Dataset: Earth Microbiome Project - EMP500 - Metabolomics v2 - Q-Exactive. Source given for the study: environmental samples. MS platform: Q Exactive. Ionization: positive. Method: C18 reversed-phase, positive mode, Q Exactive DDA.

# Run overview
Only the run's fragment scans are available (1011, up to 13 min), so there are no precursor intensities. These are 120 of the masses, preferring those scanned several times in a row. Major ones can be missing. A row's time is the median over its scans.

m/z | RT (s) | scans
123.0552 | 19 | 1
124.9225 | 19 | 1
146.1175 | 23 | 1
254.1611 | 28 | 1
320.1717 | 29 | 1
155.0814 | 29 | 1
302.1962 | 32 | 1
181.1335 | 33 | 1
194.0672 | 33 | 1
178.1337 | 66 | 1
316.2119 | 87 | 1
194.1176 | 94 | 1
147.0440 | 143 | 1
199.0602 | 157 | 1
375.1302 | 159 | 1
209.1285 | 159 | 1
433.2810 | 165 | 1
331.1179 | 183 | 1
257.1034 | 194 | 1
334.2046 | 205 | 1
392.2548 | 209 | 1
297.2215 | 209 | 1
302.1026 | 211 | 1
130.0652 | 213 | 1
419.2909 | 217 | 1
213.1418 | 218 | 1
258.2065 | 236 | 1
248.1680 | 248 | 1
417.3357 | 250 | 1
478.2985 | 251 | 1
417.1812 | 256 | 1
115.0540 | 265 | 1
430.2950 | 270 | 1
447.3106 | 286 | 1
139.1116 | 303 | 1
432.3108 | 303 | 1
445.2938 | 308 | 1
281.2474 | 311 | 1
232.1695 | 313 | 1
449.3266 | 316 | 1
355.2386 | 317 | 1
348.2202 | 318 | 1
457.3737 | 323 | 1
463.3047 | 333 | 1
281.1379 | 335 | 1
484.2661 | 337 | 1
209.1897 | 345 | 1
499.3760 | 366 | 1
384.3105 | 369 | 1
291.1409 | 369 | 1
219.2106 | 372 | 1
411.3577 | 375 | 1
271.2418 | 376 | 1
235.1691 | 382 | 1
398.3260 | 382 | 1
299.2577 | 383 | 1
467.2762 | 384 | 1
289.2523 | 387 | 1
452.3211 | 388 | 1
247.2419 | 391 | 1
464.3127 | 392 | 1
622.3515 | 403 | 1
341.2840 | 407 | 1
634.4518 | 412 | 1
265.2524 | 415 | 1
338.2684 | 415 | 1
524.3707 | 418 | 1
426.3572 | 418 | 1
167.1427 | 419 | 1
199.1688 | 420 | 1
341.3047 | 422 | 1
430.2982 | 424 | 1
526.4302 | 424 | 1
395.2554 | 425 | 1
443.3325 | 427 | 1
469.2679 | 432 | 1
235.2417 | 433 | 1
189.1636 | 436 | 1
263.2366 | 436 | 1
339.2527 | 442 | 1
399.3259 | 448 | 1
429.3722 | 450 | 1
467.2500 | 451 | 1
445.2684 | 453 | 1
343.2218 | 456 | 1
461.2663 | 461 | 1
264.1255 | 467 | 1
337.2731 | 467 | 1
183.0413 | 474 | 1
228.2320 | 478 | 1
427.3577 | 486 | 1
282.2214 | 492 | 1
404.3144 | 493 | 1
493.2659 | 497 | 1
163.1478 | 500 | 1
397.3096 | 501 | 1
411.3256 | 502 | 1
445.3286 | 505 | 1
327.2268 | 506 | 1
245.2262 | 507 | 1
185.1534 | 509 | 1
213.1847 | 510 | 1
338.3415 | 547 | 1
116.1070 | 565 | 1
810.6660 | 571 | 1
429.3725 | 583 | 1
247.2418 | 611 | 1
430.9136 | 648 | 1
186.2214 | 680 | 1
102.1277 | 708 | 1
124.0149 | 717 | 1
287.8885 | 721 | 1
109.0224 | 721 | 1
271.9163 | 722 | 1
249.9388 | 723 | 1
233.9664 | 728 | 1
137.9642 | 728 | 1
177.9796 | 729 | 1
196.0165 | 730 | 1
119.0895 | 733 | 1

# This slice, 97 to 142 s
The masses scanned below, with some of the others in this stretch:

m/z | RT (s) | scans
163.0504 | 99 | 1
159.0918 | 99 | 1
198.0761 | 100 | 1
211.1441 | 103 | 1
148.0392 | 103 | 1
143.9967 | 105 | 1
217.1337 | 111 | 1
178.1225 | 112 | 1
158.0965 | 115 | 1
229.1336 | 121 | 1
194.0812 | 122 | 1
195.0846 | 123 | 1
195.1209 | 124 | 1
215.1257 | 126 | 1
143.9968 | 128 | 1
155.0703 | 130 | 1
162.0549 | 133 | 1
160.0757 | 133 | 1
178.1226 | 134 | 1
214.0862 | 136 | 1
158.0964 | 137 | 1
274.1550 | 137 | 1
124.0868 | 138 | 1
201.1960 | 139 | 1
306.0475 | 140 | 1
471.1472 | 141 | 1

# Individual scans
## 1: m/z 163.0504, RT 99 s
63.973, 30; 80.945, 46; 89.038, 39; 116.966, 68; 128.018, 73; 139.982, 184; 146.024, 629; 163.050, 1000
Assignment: Tentatively Benzoyleneurea, Oc1nc(O)c2ccccc2n1 (C8H6N2O2, [M+H]+). Confidence 0.67. Likely class: Diazanaphthalenes.
Annotated peaks:
- m/z 89.038 C7H5+ (CH2N2O2 lost)
- m/z 163.050 C8H7N2O2+ precursor
Structure candidates for C8H6N2O2 [M+H]+, most likely first:
- Benzoyleneurea, Oc1nc(O)c2ccccc2n1: 67%
- other: 33%

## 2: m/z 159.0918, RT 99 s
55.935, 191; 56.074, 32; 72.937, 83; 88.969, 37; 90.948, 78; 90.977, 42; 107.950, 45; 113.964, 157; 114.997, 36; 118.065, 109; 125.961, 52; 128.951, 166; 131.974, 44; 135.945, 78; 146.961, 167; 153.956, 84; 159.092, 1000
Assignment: Reads as inorganic or metal-containing ion. Confidence 0.80.

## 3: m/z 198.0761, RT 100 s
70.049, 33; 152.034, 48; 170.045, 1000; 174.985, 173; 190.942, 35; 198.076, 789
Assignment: Ion C9H12NO4+, likely [M+H]+ of C9H11NO4; structure open. Confidence 0.89.
Annotated peaks:
- m/z 152.034 C7H6NO3+ (C2H6O lost)
- m/z 170.045 C7H8NO4+ (C2H4 lost)
- m/z 198.076 C9H12NO4+ precursor

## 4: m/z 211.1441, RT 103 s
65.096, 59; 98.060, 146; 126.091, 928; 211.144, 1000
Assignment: Ion C11H19N2O2+, likely [M+H]+ of C11H18N2O2; structure open. Confidence 0.90.
Annotated peaks:
- m/z 98.060 C5H8NO+
- m/z 126.091 C7H12NO+ (C4H7NO lost)
- m/z 211.144 C11H19N2O2+ precursor
Structure candidates for C11H18N2O2 [M+H]+, most likely first:
- 1-[3-(2-oxopyrrolidin-1-yl)propyl]pyrrolidin-2-one, O=C1CCCN1CCCN1CCCC1=O: 36%
- C=CC(=O)N(C)CCCN(C)C(=O)C=C: 4%
- other: 60%

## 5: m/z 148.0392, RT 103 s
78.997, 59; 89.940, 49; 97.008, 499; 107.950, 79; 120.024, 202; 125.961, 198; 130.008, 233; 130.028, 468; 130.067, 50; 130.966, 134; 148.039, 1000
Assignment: Ion C8H6NO2+, likely [M+H]+ of C8H5NO2; structure open.

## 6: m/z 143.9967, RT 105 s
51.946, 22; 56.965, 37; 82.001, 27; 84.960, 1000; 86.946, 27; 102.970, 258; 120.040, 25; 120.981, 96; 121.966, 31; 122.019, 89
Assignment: Reads as inorganic or metal-containing ion. Confidence 0.80.

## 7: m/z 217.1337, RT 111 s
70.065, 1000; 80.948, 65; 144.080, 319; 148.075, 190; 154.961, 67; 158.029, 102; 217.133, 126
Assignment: Ion formula probably C13H17N2O+. Confidence 0.75.
Annotated peaks:
- m/z 70.065 C4H8N+
- m/z 144.080 C10H10N+ (C3H7NO lost)
- m/z 148.075 C9H10NO+ (C4H7N lost)
- m/z 217.133 C13H17N2O+ precursor

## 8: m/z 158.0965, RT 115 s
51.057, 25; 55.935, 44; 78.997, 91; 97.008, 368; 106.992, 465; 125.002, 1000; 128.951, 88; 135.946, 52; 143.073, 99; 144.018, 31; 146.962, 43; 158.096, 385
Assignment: Ion formula C11H12N+; adduct and structure open. This scan alone may not settle the call. Much of the strong signal is not assigned to this ion.

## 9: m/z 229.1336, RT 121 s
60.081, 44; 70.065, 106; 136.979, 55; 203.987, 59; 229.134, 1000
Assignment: Ion C14H17N2O+, likely [M+H]+ of C14H16N2O; structure open. Confidence 0.80.
Annotated peaks:
- m/z 60.081 C3H10N+
- m/z 70.065 C4H8N+
- m/z 229.134 C14H17N2O+ precursor

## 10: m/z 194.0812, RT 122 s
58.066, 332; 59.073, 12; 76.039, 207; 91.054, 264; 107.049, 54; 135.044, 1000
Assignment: Ion formula C10H12NO3+; adduct and structure open. Confidence 0.99.
Annotated peaks:
- m/z 58.066 C3H8N+
- m/z 76.039 C2H6NO2+
- m/z 91.054 C7H7+
- m/z 107.049 C7H7O+ (C3H5NO2 lost)
- m/z 135.044 C8H7O2+ (C2H5NO lost)
Structure candidates for C10H11NO3 [M+H]+, most likely first:
- Phenylacetylglycine, O=C(O)CNC(=O)Cc1ccccc1: 22%
- other: 78%

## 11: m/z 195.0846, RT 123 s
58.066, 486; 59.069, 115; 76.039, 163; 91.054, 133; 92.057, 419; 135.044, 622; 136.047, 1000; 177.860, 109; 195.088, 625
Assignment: Ion formula C10H12NO3+; adduct and structure open. What was isolated is the M+1 isotope of that ion.

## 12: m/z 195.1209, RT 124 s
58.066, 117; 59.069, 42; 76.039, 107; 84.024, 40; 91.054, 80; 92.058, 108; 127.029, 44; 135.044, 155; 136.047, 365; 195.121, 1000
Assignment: Losses from the precursor: C3H9N to 136.047. By mass alone: 91.054 C7H7+, 58.066 C3H8N+. No confident formula. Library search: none.

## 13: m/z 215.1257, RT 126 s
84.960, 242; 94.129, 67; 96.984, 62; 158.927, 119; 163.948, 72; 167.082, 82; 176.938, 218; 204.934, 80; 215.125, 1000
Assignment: Reads as inorganic or metal-containing ion. Confidence 0.80.

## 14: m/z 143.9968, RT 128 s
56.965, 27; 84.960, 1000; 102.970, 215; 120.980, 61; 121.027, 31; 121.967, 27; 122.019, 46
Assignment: Reads as inorganic or metal-containing ion. Confidence 0.80.

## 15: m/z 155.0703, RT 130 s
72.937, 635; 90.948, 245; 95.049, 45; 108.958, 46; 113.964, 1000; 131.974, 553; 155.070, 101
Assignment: Ion formula C8H11O3+; adduct and structure open. Much of the strong signal is not assigned to this ion.

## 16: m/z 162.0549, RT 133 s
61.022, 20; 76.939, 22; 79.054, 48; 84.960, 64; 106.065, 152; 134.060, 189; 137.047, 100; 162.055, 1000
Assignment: Ion formula C9H8NO2+; adduct and structure open. Confidence 1.00.
Annotated peaks:
- m/z 79.054 C6H7+ (C3HNO2 lost)
- m/z 106.065 C7H8N+ (C2O2 lost)
- m/z 134.060 C8H8NO+ (CO lost)
- m/z 137.047 C7H7NO2+•
- m/z 162.055 C9H8NO2+ precursor

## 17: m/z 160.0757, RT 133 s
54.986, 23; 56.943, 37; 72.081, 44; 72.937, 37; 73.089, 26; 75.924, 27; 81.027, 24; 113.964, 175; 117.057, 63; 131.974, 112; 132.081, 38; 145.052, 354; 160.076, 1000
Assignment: Tentatively 6-methoxyquinoline, COc1ccc2ncccc2c1 (C10H9NO, [M+H]+). Confidence 0.55. Likely class: Quinolines and derivatives.
Annotated peaks:
- m/z 117.057 C8H7N+•
- m/z 132.081 C9H10N+ (CO lost)
- m/z 145.052 C9H7NO+•
- m/z 160.076 C10H10NO+ precursor
Structure candidates, most likely first:
- 6-methoxyquinoline, COc1ccc2ncccc2c1 as [M+H]+: 55%
- 8-methoxyquinoline, COc1cccc2cccnc12 as [M+H]+: 6%
- (5-methoxy-1H-indol-3-yl)methanol, COc1ccc2[nH]cc(CO)c2c1 as [M+H-H2O]+: 3%
- other: 36%

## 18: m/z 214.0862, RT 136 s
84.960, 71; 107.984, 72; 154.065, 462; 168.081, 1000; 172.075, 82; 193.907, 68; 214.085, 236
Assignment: Ion C13H12NO2+, likely [M+H]+ of C13H11NO2; structure open. Confidence 0.71.
Annotated peaks:
- m/z 154.065 C11H8N+ (C2H4O2 lost)
- m/z 168.081 C12H10N+ (CH2O2 lost)
- m/z 172.075 C11H10NO+ (C2H2O lost)
- m/z 214.085 C13H12NO2+ precursor

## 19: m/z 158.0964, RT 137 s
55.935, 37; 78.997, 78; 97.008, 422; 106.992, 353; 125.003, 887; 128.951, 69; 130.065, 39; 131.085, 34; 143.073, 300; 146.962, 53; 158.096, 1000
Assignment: Ion formula C11H12N+; adduct and structure open. This scan alone may not settle the call. Much of the strong signal is not assigned to this ion.

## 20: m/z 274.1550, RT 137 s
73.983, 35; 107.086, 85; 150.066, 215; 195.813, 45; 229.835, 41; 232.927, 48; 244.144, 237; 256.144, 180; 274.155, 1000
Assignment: Ion C15H20N3O2+, likely [M+H]+ of C15H19N3O2; structure open. Confidence 0.90.
Annotated peaks:
- m/z 107.086 C8H11+
- m/z 150.066 C7H8N3O+
- m/z 244.144 C14H18N3O+ (CH2O lost)
- m/z 256.144 C15H18N3O+ (H2O lost)
- m/z 274.155 C15H20N3O2+ precursor
Structure candidates for C15H19N3O2 [M+H]+, most likely first:
- O=c1[nH]c2ccc(NC3CCOC34CCCC4)cc2[nH]1 (in silico): 12%
- CC1(C)C(Nc2ccc3[nH]c(=O)[nH]c3c2)C2CCOC21: 3%
- other: 85%

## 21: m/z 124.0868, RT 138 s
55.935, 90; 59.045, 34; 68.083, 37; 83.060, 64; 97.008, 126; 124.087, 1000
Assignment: Ion formula probably C6H10N3+.

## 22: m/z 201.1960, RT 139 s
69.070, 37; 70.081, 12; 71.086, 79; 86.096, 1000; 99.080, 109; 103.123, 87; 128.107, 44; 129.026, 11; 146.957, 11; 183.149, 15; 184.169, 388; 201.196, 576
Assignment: C11H24N2O, [M+H]+, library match (level 2). SMILES CCCCCC(=O)NCCCCCN.
Annotated peaks:
- m/z 69.070 C5H9+
- m/z 71.086 C5H11+ (piece *CCCCC)
- m/z 86.096 C5H12N+ (piece *CCCCCN)
- m/z 99.080 C6H11O+ (piece *C(=O)CCCCC)
- m/z 103.123 C5H15N2+ (piece *NCCCCCN)
- m/z 128.107 C7H14NO+ (piece *CNC(=O)CCCCC)
- m/z 184.169 C11H22NO+ (NH3 lost)
- m/z 201.196 C11H25N2O+ precursor

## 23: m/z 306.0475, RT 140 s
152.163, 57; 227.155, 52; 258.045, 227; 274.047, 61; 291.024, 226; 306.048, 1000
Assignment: Losses from the precursor: CH4S to 258.045. Formula candidates: C13H18Cl2NOS+, score 0.10. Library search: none.

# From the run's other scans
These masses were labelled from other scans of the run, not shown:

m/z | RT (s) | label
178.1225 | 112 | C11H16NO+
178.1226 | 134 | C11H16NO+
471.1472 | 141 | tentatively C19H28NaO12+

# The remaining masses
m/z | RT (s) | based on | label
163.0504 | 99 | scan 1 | tentatively Benzoyleneurea, C8H6N2O2 [M+H]+
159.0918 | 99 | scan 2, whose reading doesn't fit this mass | unknown
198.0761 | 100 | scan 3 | probably C9H11NO4 [M+H]+
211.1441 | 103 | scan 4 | probably C11H18N2O2 [M+H]+
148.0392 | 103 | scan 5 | probably C8H5NO2 [M+H]+
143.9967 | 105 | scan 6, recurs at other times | probably an inorganic or metal-containing ion (perhaps background, or a peak's tail)
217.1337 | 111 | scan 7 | tentatively C13H17N2O+
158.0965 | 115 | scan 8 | probably C11H12N+ (the spectrum may be mixed)
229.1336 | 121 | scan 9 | probably C14H16N2O [M+H]+
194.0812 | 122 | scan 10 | C10H12NO3+
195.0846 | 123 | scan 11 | perhaps an isotope peak of C10H12NO3+
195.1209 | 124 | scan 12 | unknown
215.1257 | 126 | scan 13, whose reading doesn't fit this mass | unknown
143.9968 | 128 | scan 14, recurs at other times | probably an inorganic or metal-containing ion (perhaps background, or a peak's tail)
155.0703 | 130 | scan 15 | probably C8H11O3+ (the spectrum may be mixed)
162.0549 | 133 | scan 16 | C9H8NO2+
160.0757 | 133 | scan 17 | tentatively 6-methoxyquinoline, C10H9NO [M+H]+
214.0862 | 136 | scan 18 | probably C13H11NO2 [M+H]+
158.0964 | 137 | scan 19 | probably C11H12N+ (the spectrum may be mixed)
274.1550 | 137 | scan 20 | probably C15H19N3O2 [M+H]+
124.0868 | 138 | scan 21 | tentatively C6H10N3+
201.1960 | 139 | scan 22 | putatively CCCCCC(=O)NCCCCCN, C11H24N2O [M+H]+
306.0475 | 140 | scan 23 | unknown